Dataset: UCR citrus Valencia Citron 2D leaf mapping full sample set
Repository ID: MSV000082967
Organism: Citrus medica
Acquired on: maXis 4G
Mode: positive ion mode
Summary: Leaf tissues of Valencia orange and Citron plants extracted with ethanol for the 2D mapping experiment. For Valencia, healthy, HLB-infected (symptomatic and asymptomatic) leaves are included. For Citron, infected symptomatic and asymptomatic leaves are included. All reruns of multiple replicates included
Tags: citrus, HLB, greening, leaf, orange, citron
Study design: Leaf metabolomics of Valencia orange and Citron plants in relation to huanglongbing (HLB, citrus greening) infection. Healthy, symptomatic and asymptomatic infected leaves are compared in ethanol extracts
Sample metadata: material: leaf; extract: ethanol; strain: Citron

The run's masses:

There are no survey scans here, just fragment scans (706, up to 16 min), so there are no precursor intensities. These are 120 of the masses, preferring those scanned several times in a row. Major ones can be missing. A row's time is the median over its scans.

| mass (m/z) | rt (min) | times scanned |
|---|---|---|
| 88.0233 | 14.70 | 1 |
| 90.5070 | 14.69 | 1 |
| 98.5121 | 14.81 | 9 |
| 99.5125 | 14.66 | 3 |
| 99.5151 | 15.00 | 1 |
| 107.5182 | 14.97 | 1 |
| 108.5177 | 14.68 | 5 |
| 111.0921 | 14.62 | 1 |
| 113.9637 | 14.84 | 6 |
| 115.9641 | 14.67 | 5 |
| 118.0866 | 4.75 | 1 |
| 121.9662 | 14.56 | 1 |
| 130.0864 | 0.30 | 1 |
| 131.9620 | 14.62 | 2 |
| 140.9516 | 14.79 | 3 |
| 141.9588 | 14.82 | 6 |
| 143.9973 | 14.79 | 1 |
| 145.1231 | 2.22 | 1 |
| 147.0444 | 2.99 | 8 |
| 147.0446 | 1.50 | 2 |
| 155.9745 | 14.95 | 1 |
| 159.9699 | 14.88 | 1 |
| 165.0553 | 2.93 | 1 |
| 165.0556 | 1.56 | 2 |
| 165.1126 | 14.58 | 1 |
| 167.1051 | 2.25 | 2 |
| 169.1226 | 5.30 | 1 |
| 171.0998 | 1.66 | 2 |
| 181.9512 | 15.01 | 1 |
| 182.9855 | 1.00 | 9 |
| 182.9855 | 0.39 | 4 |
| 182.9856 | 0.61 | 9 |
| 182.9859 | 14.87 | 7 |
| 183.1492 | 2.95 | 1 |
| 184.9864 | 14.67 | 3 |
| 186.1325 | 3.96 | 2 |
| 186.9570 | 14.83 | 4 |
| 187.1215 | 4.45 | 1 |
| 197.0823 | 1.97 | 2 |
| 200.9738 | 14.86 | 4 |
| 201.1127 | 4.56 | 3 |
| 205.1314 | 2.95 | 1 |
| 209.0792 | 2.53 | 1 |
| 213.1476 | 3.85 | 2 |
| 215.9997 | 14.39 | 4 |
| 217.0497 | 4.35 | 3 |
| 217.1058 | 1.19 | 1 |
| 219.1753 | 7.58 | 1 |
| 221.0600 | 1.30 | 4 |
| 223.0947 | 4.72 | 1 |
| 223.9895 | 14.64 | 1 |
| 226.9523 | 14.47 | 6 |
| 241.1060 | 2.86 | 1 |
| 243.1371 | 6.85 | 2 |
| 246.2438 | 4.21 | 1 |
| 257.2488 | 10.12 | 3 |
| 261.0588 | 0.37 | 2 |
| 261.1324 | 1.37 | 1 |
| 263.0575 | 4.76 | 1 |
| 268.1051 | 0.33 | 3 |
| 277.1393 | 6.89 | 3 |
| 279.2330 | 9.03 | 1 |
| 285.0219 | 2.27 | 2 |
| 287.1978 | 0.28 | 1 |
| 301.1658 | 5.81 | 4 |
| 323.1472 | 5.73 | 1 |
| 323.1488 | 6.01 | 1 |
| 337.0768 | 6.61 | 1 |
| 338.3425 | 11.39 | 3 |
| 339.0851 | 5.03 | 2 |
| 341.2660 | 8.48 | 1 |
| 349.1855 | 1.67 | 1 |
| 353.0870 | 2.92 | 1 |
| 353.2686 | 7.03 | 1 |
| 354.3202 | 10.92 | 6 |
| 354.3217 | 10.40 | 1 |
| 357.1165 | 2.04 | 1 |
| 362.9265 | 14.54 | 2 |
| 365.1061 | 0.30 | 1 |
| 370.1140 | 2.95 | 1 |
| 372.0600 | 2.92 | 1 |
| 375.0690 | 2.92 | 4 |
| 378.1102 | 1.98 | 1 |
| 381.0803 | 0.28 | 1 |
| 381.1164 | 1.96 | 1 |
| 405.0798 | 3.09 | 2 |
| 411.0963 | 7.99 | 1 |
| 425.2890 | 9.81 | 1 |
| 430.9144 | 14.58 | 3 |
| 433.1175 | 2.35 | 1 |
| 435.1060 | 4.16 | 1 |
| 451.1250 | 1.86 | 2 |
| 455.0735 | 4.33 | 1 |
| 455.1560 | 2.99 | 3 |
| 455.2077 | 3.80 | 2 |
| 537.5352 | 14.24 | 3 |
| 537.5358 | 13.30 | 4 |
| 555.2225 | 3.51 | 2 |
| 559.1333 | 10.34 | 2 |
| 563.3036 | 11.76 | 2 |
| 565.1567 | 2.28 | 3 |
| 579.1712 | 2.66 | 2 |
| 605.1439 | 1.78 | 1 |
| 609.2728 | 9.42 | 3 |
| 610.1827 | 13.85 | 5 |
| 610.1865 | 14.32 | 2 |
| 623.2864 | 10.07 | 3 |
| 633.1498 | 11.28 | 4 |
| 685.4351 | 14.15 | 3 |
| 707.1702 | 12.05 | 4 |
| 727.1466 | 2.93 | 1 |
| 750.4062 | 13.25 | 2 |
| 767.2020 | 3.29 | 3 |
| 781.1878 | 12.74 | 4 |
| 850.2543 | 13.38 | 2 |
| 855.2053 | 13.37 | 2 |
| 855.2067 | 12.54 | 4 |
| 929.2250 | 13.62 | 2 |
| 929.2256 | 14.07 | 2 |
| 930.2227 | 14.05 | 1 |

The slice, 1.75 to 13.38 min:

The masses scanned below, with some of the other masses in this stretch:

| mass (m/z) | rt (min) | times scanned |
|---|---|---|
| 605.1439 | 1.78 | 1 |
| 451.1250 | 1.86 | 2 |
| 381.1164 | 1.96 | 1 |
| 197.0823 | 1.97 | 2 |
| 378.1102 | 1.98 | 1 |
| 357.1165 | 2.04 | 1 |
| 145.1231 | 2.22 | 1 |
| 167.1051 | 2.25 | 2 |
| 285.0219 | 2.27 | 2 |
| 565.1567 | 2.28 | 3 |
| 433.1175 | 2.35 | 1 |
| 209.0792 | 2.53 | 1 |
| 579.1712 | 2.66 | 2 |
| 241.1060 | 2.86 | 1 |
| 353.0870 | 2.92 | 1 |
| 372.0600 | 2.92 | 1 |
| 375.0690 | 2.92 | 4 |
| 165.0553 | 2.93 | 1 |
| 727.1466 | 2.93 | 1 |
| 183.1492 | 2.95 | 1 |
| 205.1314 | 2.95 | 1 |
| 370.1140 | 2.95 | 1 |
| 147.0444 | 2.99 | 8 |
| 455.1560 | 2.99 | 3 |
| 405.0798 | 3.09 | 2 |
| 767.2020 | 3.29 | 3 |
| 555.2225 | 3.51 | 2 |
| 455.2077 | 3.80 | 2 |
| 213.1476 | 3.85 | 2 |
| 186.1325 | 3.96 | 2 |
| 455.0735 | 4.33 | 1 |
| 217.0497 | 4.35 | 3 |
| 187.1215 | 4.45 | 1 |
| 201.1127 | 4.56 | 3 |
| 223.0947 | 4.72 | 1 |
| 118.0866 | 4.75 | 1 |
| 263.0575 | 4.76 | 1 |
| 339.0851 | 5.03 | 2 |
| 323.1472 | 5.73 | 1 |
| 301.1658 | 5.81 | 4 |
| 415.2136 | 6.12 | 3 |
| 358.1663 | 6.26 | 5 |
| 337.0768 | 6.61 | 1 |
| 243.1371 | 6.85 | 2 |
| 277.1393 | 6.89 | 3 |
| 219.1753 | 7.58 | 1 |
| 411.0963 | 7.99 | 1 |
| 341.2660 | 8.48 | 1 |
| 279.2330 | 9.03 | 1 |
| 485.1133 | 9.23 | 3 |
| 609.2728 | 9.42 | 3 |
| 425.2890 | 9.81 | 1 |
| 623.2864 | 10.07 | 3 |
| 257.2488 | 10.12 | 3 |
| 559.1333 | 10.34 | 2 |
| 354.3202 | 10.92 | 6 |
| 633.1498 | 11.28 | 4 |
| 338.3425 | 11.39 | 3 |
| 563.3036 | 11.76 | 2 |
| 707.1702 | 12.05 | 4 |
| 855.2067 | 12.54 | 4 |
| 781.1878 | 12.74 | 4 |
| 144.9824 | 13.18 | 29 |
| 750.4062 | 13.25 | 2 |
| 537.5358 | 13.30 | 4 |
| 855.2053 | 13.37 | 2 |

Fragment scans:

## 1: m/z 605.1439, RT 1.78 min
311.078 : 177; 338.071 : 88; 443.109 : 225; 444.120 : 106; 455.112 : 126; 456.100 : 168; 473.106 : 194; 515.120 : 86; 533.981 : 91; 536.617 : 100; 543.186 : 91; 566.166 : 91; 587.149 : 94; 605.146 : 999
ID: Best ion formula, uncertain: C26H30NaO15+. A better scan would help confirm this. Estimated probability 0.79.
Fragment ions: 515.120 = C25H23O12+ | 605.146 = C26H30NaO15+ (precursor)

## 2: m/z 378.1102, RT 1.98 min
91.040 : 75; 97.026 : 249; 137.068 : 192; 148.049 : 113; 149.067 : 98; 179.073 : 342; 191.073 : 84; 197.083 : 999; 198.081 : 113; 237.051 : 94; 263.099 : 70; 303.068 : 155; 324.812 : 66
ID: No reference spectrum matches. Formula candidates: C17H20N3O5S+, score 0.19.

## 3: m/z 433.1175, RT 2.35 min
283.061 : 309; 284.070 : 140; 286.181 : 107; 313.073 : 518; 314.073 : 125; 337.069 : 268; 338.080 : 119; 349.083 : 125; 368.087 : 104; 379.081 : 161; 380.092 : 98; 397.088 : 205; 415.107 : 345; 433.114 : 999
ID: Best ion formula, uncertain: C21H22ClN2O6+. Estimated probability 0.59.
Fragment ions: 284.070 = C19H10NO2+ | 313.073 = C17H14ClN2O2+ | 338.080 = C16H17ClNO5+ (C5H5NO lost) | 349.083 = C18H18ClO5+ (C3H4N2O lost) | 368.087 = C17H19ClNO6+ (C4H3N lost) | 415.107 = C21H20ClN2O5+ (H2O lost) | 433.114 = C21H22ClN2O6+ (precursor)
Ranked candidates for C21H21ClN2O6 [M+H]+: OCC1OC(c2ccc(Cl)c(Cc3ccc(-c4ccoc4)nn3)c2)C(O)C(O)C1O, p=0.15 | OCC1OC(c2ccc(Cl)c(Cc3ccc(-c4ccco4)nn3)c2)C(O)C(O)C1O, p=0.10 | something else, p=0.75

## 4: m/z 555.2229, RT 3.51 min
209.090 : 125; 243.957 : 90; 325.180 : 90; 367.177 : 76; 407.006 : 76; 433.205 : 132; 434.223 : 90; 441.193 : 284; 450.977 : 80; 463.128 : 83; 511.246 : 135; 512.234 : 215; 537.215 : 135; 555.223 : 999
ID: Best ion formula, uncertain: C28H36NaO10+. A better scan would help confirm this.

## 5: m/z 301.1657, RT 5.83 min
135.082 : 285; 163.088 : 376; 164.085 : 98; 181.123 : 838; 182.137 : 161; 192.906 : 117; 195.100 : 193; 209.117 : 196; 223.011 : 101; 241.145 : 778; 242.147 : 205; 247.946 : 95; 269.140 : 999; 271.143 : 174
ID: Best ion formula, uncertain: C15H25O6+. This ion alone may not settle the call. Estimated probability 0.78.
Fragment ions: 181.123 = C11H17O2+ | 195.100 = C11H15O3+ | 209.117 = C12H17O3+ (C3H8O3 lost) | 269.140 = C14H21O5+ (CH4O lost)

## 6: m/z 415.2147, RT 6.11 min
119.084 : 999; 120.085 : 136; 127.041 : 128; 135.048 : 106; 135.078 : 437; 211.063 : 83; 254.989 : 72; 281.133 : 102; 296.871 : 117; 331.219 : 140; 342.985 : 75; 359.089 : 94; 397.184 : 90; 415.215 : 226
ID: Ion formula C24H31O6+; adduct and structure open. A better scan would help confirm this. Much of the strong signal is not assigned to this ion.

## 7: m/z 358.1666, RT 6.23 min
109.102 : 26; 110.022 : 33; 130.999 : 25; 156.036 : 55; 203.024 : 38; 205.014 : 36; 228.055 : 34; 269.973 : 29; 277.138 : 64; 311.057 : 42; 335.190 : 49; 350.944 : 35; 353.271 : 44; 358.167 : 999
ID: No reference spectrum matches. No formula scored well.

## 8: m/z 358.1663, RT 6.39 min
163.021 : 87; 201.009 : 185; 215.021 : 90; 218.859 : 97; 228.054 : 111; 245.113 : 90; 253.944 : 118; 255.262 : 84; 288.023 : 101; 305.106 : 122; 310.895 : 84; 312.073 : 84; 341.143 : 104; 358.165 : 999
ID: [M+H]+ of C18H20FN5O2; best candidate, uncertain: Trelagliptin, Cn1c(=O)cc(N2CCCC(N)C2)n(Cc2cc(F)ccc2C#N)c1=O.

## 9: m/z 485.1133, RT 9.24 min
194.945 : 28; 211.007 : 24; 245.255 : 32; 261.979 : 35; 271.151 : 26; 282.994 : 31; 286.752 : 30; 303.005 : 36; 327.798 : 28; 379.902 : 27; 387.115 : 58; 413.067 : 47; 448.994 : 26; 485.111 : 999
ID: Best ion formula, uncertain: C23H21F3N2NaO3S+. This ion alone may not settle the call.

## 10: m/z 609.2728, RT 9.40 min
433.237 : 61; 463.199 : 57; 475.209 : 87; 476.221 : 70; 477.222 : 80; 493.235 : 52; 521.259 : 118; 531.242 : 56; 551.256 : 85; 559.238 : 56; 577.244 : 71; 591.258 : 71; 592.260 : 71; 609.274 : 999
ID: Best ion formula, uncertain: C35H37N4O6+. Estimated probability 0.52. Likely class: Tetrapyrroles and derivatives.
Fragment ions: 433.237 = C29H29N4+ | 476.221 = C32H30NO3+ | 477.222 = C29H33O6+ | 531.242 = C33H31N4O3+ (C2H6O3 lost) | 551.256 = C34H35N2O5+ (CH2N2O lost) | 577.244 = C34H33N4O5+ (CH4O lost) | 591.258 = C35H35N4O5+ (H2O lost) | 609.274 = C35H37N4O6+ (precursor)

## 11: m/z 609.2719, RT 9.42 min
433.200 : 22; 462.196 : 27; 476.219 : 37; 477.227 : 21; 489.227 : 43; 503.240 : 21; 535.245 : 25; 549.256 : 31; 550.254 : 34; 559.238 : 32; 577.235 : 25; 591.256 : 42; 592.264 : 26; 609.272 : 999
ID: Best ion formula, uncertain: C35H37N4O6+. Estimated probability 0.79.
Fragment ions: 462.196 = C33H24N3+ | 477.227 = C30H29N4O2+ | 591.256 = C35H35N4O5+ (H2O lost) | 609.272 = C35H37N4O6+ (precursor)
Ranked candidates for C35H36N4O6 [M+H]+: CCC1(C)C(=O)c2cc3[nH]c4c(c5nc(cc6[nH]c(cc1n2)c(C=CC(=O)O)c6C)C(C)C5CCC(=O)OC)CC(=O)c4c3C, p=0.07 | CCC1(C)C(=O)c2cc3[nH]c(cc4nc(c5c6[nH]c(cc1n2)c(C)c6C(=O)C5)C(CCC(=O)OC)C4C)c(C)c3C=CC(=O)O, p=0.06 | something else, p=0.87

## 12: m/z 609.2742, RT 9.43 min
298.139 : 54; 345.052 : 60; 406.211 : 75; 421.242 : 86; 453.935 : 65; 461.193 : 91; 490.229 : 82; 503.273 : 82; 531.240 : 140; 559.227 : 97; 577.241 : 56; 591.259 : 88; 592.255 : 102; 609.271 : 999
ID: Best ion formula, uncertain: C35H37N4O6+. A better scan would help confirm this. Estimated probability 0.77.
Fragment ions: 298.139 = C13H20N3O5+ | 406.211 = C24H28N3O3+ | 490.229 = C28H32N3O5+ | 531.240 = C33H31N4O3+ (C2H6O3 lost) | 577.241 = C34H33N4O5+ (CH4O lost) | 591.259 = C35H35N4O5+ (H2O lost) | 609.271 = C35H37N4O6+ (precursor)

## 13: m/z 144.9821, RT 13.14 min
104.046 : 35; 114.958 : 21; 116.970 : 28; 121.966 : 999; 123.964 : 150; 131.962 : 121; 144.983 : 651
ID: Likely inorganic or metal-containing ion. Estimated probability 0.80.

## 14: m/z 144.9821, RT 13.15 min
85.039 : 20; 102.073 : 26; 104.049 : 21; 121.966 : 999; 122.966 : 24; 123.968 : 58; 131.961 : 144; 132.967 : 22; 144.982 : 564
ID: Likely inorganic or metal-containing ion. Estimated probability 0.80.

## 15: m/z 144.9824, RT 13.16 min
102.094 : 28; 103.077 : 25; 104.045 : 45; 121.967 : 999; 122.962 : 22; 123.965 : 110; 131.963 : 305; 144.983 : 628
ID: Likely inorganic or metal-containing ion. Estimated probability 0.80.

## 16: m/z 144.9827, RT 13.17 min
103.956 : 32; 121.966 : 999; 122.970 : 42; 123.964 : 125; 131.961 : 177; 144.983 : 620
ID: Likely inorganic or metal-containing ion. Estimated probability 0.80.

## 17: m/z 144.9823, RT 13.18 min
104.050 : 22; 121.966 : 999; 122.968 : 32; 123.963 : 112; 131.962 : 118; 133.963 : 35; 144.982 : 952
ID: Likely inorganic or metal-containing ion. Estimated probability 0.80.

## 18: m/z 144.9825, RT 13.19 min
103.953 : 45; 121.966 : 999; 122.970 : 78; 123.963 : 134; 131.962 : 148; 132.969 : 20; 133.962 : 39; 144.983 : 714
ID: Likely inorganic or metal-containing ion. Estimated probability 0.80.

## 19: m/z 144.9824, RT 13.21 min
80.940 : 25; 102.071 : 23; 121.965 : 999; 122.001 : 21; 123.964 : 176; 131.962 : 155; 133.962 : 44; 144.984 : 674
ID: Likely inorganic or metal-containing ion. Estimated probability 0.80.

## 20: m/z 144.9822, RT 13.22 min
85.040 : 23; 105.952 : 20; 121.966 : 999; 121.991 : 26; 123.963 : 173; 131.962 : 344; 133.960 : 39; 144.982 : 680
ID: Likely inorganic or metal-containing ion. Estimated probability 0.80.

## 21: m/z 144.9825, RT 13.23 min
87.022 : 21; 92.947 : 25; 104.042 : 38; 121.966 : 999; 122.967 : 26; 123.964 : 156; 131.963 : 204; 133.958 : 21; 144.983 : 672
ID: Likely inorganic or metal-containing ion. Estimated probability 0.80.

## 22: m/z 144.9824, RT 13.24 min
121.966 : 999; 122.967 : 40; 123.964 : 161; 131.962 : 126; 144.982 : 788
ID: Likely inorganic or metal-containing ion. Estimated probability 0.80.

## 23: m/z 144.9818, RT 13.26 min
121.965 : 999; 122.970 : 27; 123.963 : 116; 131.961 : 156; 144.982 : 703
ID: Likely inorganic or metal-containing ion. Estimated probability 0.80.

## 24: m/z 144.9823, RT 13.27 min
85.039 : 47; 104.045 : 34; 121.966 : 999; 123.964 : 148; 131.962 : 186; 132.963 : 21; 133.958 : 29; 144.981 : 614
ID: Likely inorganic or metal-containing ion. Estimated probability 0.80.

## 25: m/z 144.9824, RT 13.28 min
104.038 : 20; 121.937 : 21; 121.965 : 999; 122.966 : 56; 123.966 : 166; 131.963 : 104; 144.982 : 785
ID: Likely inorganic or metal-containing ion. Estimated probability 0.80.

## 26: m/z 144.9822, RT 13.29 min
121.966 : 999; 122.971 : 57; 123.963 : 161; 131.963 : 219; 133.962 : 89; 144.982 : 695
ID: Likely inorganic or metal-containing ion. Estimated probability 0.80.

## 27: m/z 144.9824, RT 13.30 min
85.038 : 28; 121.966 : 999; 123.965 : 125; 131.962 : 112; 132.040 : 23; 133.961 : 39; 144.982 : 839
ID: Likely inorganic or metal-containing ion. Estimated probability 0.80.

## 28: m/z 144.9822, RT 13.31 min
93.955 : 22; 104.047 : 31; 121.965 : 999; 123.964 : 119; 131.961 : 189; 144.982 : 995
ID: Likely inorganic or metal-containing ion. Estimated probability 0.80.

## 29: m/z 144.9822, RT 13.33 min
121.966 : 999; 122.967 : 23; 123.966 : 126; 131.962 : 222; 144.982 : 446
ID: Likely inorganic or metal-containing ion. Estimated probability 0.80.

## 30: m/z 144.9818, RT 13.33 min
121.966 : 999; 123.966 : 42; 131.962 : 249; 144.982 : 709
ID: Likely inorganic or metal-containing ion. Estimated probability 0.80.

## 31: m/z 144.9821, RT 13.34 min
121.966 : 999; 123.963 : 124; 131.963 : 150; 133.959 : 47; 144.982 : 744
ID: Likely inorganic or metal-containing ion. Estimated probability 0.80.

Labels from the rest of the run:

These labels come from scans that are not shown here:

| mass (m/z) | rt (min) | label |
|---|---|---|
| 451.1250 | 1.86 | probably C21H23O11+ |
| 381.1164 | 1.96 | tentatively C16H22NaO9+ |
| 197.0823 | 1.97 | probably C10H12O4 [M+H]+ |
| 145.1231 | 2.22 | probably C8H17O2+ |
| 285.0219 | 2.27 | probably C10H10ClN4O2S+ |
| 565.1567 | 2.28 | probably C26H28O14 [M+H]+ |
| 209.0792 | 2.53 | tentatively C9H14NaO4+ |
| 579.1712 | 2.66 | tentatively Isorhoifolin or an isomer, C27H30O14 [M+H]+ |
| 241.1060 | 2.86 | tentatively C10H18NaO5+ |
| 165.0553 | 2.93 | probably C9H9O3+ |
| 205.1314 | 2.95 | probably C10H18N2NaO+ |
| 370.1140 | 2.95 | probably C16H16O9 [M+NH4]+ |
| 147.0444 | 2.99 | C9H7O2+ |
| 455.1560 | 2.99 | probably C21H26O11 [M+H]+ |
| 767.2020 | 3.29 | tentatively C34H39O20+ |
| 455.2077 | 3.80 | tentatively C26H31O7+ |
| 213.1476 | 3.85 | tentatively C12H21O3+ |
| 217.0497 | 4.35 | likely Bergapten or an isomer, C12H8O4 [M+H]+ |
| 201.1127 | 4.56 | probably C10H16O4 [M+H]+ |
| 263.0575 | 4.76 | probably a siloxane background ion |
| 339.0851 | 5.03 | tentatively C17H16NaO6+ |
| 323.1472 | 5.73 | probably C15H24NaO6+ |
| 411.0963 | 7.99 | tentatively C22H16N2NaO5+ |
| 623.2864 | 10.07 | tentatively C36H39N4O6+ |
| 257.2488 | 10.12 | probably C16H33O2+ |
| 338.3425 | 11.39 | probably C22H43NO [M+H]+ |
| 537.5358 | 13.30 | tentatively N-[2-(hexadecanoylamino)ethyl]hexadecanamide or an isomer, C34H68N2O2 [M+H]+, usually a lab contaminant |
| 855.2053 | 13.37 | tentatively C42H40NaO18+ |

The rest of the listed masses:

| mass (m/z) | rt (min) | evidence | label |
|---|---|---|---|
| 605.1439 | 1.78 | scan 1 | tentatively C26H30NaO15+ |
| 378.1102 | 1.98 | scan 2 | unknown |
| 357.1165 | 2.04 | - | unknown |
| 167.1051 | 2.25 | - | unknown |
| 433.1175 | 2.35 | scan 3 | tentatively C21H22ClN2O6+ |
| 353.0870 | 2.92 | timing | probably [M+H]+ of the molecule that gives 370.1140 (C16H16O9) |
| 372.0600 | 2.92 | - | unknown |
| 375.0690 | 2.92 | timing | probably [M+Na]+ of the molecule that gives 370.1140 (C16H16O9) |
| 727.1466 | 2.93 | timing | probably [2M+Na]+ of the molecule that gives 370.1140 (C16H16O9) |
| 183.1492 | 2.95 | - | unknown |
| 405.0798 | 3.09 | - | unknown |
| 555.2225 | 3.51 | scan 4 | tentatively C28H36NaO10+ |
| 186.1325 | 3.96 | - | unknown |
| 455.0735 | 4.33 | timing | probably [2M+Na]+ of the molecule that gives 217.0497 (likely Bergapten or an isomer) |
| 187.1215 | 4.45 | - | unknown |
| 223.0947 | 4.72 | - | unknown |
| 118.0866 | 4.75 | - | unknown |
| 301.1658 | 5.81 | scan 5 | tentatively C15H25O6+ |
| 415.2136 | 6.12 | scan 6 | probably C24H31O6+ (the spectrum may be mixed) |
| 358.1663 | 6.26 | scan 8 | tentatively Trelagliptin, C18H20FN5O2 [M+H]+ |
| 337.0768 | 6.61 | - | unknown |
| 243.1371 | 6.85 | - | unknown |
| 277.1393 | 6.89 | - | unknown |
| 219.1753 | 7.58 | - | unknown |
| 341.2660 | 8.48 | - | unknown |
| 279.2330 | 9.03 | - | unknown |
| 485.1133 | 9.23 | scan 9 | tentatively C23H21F3N2NaO3S+ |
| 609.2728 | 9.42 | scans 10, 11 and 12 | tentatively C35H37N4O6+ |
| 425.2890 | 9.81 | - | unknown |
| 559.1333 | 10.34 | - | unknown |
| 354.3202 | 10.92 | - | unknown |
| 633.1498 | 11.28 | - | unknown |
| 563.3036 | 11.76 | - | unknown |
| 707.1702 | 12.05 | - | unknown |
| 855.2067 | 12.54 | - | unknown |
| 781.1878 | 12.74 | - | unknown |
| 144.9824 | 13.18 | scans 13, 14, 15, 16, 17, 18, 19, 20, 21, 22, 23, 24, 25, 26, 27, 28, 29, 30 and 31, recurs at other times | probably an inorganic or metal-containing ion (perhaps background, or a peak's tail) |
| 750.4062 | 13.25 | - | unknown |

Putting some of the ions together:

- At 2.95 min, 4 masses probably come from one molecule, C16H16O9: 370.1140 [M+NH4]+, 353.0870 [M+H]+, 375.0690 [M+Na]+ and 727.1466 [2M+Na]+.
- At 4.35 min, 2 masses probably come from one molecule, likely Bergapten or an isomer (C12H8O4): 217.0497 [M+H]+ and 455.0735 [2M+Na]+.